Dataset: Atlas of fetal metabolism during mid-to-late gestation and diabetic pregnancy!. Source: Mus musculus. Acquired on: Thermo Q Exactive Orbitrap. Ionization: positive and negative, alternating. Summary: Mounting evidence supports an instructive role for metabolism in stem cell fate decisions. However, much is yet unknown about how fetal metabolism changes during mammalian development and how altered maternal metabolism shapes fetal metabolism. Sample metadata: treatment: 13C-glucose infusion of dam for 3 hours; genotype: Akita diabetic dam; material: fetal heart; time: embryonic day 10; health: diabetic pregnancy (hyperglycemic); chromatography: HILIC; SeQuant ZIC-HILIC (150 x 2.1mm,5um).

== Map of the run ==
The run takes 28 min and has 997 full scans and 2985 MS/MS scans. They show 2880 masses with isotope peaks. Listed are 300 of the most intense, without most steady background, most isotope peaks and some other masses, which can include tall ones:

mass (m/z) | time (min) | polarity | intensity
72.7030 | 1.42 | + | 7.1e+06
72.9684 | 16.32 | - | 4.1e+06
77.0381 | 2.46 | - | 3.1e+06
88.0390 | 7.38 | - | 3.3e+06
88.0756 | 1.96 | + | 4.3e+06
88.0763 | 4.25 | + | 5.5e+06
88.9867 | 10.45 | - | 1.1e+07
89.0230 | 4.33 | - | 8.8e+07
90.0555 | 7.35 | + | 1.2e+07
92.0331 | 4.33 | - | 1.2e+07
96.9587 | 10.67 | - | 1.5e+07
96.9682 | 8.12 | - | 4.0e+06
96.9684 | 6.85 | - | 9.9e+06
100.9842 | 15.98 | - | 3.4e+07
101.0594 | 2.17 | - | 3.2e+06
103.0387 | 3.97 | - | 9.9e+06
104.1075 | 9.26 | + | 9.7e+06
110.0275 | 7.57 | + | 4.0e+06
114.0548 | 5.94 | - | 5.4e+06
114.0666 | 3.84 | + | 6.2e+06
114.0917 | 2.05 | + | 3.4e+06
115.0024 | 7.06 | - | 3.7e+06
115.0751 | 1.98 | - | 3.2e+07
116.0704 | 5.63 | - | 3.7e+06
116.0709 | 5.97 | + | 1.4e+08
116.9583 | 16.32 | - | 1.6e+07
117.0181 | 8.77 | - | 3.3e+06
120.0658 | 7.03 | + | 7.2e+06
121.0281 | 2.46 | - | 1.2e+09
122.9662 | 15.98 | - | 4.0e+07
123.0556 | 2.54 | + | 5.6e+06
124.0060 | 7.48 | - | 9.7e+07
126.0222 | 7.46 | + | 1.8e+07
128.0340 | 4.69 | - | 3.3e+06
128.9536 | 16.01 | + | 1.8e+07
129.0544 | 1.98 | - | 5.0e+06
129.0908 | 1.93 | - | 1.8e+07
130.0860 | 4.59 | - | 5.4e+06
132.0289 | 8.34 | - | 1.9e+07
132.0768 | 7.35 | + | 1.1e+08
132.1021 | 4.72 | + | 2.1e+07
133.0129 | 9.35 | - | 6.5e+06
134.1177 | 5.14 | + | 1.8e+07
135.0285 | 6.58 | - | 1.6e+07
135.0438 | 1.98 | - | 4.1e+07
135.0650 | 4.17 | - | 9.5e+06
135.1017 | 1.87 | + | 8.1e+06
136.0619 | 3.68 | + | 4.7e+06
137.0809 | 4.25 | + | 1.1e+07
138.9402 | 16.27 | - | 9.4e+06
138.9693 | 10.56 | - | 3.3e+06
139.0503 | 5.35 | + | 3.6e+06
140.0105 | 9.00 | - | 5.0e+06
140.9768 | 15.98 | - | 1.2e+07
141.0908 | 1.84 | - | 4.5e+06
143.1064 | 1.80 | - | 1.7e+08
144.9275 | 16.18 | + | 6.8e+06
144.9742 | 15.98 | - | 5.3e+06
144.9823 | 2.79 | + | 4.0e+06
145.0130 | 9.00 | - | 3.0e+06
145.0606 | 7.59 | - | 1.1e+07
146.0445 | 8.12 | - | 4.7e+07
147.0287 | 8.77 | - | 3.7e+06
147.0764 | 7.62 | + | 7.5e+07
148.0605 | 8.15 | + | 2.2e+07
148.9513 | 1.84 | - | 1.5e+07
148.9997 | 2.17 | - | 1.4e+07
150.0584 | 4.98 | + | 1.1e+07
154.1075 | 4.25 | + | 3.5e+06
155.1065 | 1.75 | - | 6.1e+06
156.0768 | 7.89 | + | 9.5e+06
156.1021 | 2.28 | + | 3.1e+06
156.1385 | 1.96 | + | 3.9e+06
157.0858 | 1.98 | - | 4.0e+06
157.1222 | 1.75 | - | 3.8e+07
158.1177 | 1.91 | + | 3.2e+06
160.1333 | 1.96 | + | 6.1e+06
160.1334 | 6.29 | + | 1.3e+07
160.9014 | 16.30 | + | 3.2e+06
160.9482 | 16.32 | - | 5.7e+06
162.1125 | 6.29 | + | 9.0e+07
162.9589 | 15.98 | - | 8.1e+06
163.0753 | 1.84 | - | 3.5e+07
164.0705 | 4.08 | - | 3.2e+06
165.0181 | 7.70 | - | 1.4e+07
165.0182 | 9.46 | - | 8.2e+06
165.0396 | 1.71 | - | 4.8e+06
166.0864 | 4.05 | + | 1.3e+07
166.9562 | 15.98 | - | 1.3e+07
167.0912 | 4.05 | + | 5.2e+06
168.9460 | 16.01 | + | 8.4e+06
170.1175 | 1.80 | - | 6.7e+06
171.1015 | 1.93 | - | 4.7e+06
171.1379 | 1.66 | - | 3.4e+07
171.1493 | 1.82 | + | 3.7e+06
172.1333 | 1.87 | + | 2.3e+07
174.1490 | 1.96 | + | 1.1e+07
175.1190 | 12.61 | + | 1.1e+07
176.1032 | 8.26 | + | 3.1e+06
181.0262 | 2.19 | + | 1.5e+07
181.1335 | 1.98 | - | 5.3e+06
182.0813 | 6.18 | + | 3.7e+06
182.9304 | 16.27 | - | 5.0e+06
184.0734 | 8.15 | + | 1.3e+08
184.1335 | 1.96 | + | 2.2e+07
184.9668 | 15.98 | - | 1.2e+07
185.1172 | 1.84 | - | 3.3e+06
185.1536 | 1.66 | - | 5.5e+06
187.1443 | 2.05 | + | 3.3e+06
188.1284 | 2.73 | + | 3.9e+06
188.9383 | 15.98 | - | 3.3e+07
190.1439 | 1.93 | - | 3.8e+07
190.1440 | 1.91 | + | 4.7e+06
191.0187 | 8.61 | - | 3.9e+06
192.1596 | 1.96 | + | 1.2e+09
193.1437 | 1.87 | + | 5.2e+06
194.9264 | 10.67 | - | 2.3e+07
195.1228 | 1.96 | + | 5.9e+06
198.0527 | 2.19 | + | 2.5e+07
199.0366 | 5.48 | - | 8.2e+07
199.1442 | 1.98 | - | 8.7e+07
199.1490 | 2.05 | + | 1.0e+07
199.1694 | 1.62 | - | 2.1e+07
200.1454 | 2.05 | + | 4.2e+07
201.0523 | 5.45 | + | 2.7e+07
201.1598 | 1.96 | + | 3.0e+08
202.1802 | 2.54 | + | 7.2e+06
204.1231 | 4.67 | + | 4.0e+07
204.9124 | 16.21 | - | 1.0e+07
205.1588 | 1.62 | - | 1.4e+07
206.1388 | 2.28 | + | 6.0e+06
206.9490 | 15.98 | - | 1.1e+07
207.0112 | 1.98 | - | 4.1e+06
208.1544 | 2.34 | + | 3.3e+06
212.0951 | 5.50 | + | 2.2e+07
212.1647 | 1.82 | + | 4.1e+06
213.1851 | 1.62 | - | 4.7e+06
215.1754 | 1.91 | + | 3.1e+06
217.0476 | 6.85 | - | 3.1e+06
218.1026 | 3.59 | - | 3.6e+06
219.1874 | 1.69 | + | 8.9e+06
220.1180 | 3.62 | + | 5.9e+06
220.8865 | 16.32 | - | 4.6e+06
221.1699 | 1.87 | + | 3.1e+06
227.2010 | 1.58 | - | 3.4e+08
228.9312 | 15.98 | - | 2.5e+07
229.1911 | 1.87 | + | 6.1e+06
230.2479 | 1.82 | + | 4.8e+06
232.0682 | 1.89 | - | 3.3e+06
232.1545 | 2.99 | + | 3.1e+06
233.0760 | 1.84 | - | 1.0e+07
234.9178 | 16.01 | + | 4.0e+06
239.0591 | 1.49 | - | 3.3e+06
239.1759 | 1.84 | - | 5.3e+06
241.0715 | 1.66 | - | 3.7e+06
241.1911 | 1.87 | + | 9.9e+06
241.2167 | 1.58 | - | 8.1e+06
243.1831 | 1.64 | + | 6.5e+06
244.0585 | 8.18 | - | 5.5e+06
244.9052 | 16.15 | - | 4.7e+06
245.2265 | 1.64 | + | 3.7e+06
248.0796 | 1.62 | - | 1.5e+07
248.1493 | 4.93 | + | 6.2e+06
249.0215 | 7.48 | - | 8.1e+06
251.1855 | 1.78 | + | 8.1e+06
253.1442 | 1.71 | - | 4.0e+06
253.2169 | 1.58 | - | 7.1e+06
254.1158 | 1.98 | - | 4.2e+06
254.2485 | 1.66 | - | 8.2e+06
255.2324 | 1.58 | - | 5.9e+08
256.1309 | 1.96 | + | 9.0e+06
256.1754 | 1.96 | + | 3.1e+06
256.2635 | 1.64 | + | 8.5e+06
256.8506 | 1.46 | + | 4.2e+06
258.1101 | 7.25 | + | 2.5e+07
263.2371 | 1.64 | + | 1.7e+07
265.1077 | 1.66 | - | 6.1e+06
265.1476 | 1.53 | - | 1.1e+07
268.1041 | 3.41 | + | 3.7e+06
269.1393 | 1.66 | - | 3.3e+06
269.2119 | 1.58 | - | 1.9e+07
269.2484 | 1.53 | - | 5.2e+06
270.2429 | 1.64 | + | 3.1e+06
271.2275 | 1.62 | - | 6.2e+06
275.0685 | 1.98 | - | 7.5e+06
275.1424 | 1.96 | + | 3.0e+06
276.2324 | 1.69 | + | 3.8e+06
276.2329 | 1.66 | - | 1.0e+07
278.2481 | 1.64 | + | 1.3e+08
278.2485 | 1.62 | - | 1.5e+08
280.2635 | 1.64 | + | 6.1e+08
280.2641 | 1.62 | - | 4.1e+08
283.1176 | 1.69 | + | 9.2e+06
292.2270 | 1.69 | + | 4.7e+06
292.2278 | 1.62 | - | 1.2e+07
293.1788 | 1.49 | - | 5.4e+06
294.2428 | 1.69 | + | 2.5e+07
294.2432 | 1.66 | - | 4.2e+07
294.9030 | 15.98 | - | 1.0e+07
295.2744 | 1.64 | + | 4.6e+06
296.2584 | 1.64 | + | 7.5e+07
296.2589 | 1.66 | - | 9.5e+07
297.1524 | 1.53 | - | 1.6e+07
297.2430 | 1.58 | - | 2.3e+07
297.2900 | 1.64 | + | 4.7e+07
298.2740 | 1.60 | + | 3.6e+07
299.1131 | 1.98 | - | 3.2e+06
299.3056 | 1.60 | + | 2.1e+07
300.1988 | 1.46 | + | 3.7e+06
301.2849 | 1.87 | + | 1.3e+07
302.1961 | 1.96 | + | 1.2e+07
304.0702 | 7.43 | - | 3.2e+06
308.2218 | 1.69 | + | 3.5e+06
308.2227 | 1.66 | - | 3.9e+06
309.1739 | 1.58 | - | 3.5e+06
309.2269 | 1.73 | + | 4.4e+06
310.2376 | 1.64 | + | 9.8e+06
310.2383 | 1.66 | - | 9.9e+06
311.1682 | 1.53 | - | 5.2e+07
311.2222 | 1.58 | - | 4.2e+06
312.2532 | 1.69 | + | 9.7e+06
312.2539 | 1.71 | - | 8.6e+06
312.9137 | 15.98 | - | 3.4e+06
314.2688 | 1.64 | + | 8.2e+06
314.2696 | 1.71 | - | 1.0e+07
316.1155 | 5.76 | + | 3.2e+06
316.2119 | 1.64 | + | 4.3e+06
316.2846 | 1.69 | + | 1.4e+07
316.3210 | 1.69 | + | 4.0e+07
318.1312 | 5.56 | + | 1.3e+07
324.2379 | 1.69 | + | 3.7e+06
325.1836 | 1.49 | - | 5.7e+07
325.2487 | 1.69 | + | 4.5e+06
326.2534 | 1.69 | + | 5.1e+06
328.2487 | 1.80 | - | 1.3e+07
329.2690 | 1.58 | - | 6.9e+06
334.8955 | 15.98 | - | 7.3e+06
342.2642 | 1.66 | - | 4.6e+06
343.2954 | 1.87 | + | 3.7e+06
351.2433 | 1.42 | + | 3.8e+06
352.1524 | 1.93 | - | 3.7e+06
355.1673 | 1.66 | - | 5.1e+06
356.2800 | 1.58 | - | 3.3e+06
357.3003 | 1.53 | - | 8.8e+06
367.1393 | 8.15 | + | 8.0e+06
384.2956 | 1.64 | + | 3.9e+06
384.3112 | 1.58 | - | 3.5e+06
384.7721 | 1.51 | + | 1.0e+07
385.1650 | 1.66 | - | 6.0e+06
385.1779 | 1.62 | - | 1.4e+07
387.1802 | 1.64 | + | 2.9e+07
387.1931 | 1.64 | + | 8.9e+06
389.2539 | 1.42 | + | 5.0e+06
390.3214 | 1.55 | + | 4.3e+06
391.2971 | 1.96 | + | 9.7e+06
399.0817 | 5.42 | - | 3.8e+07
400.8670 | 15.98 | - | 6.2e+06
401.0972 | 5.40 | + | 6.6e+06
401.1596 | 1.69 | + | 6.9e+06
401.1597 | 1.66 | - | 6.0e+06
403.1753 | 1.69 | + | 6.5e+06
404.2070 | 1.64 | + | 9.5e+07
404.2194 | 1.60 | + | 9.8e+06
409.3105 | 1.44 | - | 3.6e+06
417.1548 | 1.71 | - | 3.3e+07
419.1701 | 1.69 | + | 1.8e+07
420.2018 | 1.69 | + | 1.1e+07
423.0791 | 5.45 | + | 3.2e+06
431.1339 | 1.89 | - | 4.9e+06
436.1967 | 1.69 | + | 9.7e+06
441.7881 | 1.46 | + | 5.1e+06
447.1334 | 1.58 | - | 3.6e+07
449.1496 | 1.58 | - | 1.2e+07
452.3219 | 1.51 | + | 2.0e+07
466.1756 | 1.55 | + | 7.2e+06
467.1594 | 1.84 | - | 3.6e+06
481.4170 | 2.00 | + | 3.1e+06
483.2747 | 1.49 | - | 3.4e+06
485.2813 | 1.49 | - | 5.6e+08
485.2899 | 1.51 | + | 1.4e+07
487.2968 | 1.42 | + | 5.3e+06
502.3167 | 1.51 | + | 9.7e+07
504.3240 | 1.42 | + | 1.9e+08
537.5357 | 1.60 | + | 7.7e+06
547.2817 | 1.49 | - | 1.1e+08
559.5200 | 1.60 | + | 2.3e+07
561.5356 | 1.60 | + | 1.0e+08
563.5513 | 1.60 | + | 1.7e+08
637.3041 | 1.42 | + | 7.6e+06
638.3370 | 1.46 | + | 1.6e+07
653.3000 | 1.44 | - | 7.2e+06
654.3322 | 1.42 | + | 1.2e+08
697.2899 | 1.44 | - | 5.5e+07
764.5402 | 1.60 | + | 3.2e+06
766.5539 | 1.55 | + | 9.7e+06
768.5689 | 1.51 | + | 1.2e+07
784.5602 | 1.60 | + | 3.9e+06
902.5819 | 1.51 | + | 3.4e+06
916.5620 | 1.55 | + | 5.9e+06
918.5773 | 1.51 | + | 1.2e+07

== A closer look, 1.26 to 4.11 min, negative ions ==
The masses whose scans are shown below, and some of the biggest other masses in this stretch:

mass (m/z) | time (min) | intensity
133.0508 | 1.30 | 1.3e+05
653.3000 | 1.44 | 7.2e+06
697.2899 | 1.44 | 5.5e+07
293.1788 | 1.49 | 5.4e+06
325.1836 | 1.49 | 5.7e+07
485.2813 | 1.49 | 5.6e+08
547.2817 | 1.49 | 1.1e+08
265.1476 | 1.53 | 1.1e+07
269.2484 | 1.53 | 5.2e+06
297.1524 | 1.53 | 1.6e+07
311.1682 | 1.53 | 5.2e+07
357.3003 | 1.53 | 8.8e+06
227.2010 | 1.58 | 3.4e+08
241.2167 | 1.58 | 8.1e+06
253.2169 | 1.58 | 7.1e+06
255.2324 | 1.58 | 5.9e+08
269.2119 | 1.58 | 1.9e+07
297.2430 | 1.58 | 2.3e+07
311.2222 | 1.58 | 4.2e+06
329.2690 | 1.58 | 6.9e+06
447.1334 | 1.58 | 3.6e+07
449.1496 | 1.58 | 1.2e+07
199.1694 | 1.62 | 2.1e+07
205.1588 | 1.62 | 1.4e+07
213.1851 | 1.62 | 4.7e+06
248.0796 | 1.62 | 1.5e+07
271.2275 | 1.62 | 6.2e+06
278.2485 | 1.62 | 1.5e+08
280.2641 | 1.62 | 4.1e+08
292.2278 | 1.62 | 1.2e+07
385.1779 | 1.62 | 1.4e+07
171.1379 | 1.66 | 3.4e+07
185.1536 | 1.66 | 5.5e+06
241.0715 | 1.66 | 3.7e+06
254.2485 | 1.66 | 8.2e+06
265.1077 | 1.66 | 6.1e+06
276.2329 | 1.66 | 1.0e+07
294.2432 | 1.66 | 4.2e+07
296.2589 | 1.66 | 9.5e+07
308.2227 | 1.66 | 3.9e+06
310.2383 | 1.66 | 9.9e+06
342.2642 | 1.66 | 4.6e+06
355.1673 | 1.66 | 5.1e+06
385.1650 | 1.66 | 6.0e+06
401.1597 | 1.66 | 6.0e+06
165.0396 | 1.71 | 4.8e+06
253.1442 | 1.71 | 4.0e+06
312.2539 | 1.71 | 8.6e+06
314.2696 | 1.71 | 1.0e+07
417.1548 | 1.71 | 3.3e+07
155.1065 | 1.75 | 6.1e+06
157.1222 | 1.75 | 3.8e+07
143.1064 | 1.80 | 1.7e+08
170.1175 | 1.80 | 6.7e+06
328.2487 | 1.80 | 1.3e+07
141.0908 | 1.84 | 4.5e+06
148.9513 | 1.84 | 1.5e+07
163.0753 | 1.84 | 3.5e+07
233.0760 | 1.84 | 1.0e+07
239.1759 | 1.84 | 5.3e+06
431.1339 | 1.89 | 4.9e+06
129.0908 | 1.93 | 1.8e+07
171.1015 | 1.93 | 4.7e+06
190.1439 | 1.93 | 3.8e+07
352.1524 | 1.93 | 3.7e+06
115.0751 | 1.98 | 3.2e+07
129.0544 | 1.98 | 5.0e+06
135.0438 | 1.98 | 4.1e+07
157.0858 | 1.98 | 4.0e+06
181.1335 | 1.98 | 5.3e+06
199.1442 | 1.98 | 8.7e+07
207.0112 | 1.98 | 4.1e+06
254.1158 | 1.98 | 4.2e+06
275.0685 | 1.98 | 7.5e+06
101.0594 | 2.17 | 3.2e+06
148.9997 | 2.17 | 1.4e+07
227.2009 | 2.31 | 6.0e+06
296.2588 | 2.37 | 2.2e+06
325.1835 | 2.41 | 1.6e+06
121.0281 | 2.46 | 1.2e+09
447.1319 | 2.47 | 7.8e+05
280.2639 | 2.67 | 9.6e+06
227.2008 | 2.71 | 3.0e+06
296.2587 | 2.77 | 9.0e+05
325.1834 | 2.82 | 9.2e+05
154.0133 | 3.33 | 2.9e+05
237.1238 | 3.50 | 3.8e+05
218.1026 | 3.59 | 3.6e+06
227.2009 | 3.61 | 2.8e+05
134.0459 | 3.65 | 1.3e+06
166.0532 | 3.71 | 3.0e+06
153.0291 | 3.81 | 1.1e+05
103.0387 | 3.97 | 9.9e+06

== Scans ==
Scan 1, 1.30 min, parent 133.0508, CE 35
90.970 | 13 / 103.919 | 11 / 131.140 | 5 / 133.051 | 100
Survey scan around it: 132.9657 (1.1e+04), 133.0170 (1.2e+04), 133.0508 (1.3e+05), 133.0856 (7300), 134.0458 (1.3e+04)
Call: The ion is C5H9O4-.

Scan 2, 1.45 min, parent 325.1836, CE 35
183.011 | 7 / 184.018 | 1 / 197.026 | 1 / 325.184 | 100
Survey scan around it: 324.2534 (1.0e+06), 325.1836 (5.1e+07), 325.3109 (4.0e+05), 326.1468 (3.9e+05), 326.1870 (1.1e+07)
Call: The ion is C18H29O3S-. This scan alone may not settle the call.

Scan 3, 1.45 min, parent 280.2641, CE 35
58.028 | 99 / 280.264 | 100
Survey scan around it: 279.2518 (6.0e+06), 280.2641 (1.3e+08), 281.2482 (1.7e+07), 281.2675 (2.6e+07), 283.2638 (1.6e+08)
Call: The ion is C18H34NO-.

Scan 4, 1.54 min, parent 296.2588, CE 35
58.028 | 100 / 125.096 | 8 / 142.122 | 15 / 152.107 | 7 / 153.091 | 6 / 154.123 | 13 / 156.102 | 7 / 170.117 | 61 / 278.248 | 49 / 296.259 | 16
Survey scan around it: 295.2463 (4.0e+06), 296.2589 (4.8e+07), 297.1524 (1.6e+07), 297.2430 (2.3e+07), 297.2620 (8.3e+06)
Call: The ion is C18H34NO2-.

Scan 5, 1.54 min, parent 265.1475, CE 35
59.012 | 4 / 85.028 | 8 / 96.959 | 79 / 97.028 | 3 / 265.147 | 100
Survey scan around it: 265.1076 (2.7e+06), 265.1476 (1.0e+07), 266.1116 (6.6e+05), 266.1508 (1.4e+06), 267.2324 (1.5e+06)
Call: Best ion formula, uncertain: C12H25O4S-. This scan alone may not settle the call.

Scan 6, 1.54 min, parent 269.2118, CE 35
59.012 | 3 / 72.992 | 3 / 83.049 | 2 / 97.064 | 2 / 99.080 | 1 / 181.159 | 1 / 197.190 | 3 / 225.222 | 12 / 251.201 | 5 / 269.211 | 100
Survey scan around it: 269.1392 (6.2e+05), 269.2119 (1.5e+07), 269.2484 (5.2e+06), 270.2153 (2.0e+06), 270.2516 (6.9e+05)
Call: Best ion formula, uncertain: C16H29O3-.

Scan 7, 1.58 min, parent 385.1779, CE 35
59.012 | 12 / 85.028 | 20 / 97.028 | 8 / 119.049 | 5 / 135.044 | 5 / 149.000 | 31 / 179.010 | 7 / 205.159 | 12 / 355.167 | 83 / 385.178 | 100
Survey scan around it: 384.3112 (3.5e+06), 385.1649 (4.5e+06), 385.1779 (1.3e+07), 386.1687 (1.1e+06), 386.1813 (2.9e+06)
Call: Likely metal adduct ion. (p = 0.50)

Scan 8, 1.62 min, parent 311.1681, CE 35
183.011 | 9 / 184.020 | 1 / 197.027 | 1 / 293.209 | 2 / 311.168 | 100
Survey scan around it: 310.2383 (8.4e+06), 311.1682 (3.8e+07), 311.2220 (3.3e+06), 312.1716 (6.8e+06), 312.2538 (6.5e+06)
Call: Ion C17H27O3S-, likely [M-H]- of C17H28O3S; structure open.

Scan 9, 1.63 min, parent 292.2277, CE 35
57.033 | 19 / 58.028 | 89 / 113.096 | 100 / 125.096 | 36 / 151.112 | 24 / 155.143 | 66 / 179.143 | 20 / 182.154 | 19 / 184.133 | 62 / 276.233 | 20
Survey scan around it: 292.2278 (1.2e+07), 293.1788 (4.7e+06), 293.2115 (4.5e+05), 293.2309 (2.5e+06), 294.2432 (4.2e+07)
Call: The ion is C18H30NO2-. This scan alone may not settle the call.

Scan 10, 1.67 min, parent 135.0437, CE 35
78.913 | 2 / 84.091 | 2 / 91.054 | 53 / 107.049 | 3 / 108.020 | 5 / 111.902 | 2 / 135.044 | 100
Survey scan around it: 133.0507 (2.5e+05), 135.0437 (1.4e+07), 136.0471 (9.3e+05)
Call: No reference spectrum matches. No confident formula. Losses from the precursor: CO2 to 91.054. Fragments with one fitting formula: 108.020 C4H2N3O-.

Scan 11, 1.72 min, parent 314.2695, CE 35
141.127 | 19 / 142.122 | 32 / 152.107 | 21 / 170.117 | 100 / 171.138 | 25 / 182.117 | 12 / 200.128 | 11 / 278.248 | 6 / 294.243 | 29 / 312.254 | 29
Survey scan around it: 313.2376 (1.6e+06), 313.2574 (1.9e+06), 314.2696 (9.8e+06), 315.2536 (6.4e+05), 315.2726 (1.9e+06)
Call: The ion is C18H36NO3-.

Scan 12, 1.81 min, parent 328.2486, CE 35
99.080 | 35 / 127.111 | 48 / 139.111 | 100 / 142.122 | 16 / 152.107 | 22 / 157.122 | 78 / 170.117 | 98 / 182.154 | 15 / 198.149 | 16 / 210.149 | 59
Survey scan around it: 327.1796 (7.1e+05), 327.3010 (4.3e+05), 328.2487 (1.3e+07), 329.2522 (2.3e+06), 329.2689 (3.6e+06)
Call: The ion is C18H34NO4-.

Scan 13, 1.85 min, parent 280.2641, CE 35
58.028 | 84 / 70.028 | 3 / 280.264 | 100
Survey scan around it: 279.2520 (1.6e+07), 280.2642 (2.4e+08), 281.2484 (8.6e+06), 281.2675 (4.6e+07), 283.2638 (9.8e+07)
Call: Ion C18H34NO-, likely [M-H]- of C18H35NO; structure open.

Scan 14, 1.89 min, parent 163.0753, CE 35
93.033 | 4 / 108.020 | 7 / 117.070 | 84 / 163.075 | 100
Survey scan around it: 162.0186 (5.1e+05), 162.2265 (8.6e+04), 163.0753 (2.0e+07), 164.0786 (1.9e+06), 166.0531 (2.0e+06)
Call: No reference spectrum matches. No confident formula. Losses from the precursor: CH2O2 to 117.070. Fragments with one fitting formula: 108.020 C4H2N3O-.

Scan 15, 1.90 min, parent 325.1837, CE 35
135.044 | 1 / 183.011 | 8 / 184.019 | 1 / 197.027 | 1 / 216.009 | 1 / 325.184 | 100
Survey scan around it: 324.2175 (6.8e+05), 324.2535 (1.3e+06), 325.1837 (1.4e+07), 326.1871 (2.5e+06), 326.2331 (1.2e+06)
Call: The ion is C18H29O3S-.

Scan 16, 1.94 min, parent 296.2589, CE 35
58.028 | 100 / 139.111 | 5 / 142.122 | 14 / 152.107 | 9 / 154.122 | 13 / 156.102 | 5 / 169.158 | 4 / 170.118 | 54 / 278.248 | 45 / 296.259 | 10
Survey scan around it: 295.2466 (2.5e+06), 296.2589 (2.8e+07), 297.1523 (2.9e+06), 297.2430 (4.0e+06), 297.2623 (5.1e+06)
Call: The ion is C18H34NO2-.

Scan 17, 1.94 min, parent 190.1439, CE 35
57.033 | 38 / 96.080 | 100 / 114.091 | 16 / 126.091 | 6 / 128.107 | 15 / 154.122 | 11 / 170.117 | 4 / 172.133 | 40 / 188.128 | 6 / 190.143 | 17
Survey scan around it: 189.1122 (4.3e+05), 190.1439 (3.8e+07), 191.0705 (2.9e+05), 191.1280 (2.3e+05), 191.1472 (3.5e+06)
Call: The ion is C9H20NO3-.

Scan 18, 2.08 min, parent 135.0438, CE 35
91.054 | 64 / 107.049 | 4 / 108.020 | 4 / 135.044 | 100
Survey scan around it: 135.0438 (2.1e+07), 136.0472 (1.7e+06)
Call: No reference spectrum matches. No confident formula. Losses from the precursor: CO2 to 91.054. Fragments with one fitting formula: 108.020 C4H2N3O-.

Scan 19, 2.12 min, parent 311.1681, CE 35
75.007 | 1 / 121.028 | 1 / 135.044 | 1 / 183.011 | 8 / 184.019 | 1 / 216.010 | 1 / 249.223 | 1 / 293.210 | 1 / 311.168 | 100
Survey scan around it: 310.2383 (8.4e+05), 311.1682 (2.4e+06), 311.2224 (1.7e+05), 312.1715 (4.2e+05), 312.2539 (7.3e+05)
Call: The ion is C17H27O3S-. This scan alone may not settle the call.

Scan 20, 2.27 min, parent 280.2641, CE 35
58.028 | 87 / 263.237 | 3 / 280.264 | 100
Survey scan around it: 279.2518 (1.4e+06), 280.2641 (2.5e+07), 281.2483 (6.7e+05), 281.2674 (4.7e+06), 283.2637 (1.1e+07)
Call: Best ion formula, uncertain: C18H34NO-.

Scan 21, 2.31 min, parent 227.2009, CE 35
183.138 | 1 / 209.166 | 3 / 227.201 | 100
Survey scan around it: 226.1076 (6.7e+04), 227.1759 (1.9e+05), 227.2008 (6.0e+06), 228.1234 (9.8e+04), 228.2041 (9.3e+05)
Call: Best ion formula, uncertain: C14H27O2-. This scan alone may not settle the call.

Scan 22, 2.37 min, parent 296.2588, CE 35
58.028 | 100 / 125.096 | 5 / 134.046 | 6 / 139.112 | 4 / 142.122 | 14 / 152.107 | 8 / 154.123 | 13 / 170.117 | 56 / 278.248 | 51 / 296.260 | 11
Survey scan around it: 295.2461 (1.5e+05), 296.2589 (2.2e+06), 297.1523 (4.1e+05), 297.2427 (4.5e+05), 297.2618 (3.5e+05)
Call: The ion is C18H34NO2-.

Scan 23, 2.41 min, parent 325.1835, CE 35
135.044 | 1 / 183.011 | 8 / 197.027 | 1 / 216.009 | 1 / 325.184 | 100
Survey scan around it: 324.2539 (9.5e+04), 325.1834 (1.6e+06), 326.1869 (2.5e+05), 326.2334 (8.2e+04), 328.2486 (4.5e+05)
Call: The ion is C18H29O3S-. This scan alone may not settle the call.

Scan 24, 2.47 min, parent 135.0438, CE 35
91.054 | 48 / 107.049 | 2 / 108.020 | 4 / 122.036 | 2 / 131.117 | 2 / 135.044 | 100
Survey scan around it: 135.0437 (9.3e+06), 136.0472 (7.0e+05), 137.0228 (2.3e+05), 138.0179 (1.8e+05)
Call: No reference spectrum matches. No confident formula. Losses from the precursor: CO2 to 91.054. Fragments with one fitting formula: 108.020 C4H2N3O-.

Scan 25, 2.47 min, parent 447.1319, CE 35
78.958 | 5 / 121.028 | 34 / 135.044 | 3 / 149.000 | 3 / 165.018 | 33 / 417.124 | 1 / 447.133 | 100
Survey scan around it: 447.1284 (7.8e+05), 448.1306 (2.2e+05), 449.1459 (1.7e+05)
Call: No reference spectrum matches. Ranked ion formulas (unconfirmed): C23H19N4O6-, score 0.16.

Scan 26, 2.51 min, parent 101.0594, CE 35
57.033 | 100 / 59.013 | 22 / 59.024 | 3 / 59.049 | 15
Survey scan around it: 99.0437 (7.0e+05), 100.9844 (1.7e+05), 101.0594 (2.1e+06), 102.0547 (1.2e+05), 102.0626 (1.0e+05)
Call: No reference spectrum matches. No confident formula. Losses from the precursor: C2H2O to 59.049, C3H6 to 59.013.

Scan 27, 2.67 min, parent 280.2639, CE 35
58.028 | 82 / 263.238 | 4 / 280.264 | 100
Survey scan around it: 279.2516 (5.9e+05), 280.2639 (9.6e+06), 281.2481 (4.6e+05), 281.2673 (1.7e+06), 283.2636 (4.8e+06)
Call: The ion is C18H34NO-. This scan alone may not settle the call.

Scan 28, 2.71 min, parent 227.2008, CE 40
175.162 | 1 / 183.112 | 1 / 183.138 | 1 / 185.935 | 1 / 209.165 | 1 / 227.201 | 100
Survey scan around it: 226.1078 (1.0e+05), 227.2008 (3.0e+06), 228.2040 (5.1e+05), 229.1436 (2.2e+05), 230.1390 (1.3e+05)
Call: Best ion formula, uncertain: C14H27O2-. This scan alone may not settle the call.

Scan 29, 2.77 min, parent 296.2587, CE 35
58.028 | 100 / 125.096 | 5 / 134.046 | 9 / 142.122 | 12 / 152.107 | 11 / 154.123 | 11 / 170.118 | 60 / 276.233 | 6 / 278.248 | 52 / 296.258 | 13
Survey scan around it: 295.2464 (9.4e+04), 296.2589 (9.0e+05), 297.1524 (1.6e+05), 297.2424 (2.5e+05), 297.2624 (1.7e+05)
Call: The ion is C18H34NO2-.

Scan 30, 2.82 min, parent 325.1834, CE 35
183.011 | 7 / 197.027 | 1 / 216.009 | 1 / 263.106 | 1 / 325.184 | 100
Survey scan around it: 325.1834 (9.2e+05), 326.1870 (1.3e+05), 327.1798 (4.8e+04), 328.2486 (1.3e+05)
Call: The ion is C18H29O3S-. This scan alone may not settle the call.

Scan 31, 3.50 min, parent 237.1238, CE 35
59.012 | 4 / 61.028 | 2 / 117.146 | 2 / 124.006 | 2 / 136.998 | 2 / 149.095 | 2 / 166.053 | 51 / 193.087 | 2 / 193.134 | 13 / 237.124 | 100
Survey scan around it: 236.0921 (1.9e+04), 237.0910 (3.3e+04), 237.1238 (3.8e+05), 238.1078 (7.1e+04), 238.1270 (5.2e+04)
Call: Best ion formula, uncertain: C12H17N2O3-. This scan alone may not settle the call.

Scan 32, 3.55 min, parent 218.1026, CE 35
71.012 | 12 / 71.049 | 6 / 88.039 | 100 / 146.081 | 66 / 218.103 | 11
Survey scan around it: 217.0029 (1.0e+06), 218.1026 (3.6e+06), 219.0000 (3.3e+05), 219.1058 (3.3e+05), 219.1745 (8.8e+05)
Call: pantothenic acid, CC(C)(CO)C(O)C(=O)NCCC(=O)O; C9H17NO5, [M-H]-. No standard was run.

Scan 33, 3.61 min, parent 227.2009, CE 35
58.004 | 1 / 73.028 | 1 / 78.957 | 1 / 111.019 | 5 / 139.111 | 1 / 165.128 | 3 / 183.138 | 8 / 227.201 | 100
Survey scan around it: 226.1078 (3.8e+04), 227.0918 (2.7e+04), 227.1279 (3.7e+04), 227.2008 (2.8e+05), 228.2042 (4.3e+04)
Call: Best ion formula, uncertain: C14H27O2-. This scan alone may not settle the call.

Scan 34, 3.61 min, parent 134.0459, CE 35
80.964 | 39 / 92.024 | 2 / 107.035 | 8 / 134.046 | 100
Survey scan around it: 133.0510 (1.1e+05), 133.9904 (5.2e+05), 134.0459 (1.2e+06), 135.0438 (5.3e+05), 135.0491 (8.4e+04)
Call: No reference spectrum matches. No confident formula. Losses from the precursor: HCN to 107.035. Fragments with one fitting formula: 107.035 C3H7O4-.

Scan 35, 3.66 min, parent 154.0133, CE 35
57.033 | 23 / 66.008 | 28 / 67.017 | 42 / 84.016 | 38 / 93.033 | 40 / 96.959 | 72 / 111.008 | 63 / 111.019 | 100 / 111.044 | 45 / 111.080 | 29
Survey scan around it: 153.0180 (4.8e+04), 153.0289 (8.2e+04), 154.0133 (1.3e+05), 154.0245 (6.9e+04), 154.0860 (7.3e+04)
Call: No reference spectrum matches. No confident formula. Losses from the precursor: HNCO to 111.008. The spectrum may be mixed.

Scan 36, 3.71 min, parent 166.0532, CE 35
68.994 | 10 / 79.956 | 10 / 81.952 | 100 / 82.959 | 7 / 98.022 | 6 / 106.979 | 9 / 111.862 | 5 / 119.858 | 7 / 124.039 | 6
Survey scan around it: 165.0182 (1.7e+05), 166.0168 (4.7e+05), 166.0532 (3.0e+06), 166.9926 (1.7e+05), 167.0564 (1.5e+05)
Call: Likely inorganic or metal-containing ion. (p = 0.80)

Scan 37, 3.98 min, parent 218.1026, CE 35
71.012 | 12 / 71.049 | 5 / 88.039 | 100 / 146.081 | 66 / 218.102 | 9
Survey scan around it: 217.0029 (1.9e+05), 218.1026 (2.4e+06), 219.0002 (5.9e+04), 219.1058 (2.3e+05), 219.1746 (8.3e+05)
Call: pantothenic acid, CC(C)(CO)C(O)C(=O)NCCC(=O)O; C9H17NO5, [M-H]-. No standard was run.

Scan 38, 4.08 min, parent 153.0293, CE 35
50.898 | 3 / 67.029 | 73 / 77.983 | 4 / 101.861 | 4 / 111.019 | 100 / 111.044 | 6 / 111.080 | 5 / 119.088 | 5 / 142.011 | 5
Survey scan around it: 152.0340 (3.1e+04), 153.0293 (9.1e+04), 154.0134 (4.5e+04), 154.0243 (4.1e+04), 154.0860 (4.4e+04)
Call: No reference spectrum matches. No confident formula. Losses from the precursor: C2H2O to 111.019, C3H2O3 to 67.029.

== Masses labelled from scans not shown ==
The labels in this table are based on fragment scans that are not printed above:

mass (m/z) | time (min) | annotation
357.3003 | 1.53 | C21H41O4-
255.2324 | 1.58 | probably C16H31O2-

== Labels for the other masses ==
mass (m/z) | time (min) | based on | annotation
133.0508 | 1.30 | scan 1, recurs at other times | probably C5H9O4- (perhaps background, or a peak's tail)
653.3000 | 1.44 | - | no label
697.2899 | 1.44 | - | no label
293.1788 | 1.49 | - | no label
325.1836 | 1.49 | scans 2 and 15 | probably C18H29O3S-
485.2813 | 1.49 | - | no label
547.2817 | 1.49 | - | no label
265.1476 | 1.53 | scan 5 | tentatively C12H25O4S-
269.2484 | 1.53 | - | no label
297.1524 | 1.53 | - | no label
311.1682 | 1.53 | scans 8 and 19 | probably C17H28O3S [M-H]-
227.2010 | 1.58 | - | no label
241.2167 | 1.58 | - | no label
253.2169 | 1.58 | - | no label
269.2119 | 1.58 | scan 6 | tentatively C16H29O3-
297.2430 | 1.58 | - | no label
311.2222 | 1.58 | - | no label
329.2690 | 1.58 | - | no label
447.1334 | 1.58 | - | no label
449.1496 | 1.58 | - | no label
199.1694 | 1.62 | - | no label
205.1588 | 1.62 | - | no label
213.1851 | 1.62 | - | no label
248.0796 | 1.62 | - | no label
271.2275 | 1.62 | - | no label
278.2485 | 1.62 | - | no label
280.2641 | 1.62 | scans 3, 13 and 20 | probably C18H35NO [M-H]-
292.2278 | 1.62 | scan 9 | probably C18H30NO2-
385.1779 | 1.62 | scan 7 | probably a metal adduct ion
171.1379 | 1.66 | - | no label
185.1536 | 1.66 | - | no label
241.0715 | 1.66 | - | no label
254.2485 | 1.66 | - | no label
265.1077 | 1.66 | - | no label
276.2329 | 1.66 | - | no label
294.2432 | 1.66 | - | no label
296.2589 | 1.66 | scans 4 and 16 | probably C18H34NO2-
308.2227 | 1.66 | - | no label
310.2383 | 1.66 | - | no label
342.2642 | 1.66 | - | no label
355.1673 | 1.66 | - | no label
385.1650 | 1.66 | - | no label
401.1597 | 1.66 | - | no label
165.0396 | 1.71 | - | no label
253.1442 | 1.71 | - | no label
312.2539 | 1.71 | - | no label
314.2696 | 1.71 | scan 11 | probably C18H36NO3-
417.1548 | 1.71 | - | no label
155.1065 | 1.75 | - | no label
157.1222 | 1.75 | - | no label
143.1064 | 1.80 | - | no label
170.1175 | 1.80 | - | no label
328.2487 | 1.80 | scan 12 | probably C18H34NO4-
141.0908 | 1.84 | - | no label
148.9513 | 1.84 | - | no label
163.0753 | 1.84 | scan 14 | no label
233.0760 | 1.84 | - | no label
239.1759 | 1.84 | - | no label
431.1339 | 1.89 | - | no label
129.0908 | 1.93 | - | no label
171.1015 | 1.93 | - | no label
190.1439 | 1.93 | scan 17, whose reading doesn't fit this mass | no label
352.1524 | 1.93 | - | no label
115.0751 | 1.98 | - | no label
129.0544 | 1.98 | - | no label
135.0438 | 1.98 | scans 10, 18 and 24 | no label
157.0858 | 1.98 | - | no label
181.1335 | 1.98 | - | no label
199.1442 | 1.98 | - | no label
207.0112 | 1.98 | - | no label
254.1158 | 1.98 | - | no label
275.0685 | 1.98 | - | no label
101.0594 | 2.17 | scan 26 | no label
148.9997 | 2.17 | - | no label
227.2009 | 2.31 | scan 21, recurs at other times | tentatively C14H27O2- (perhaps background, or a peak's tail)
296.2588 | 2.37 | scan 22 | probably C18H34NO2-
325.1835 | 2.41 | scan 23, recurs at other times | probably C18H29O3S- (perhaps background, or a peak's tail)
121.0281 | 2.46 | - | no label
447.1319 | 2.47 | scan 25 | no label
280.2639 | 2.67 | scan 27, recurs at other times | probably C18H34NO- (perhaps background, or a peak's tail)
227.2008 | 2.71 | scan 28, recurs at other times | tentatively C14H27O2- (perhaps background, or a peak's tail)
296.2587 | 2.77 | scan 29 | probably C18H34NO2-
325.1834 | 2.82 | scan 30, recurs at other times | probably C18H29O3S- (perhaps background, or a peak's tail)
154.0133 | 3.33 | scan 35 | no label
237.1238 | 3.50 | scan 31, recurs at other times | tentatively C12H17N2O3- (perhaps background, or a peak's tail)
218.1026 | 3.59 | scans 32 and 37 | likely pantothenic acid, C9H17NO5 [M-H]-
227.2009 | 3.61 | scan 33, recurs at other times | tentatively C14H27O2- (perhaps background, or a peak's tail)
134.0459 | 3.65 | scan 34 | no label
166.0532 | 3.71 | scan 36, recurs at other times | probably an inorganic or metal-containing ion (perhaps background, or a peak's tail)
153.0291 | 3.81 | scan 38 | no label
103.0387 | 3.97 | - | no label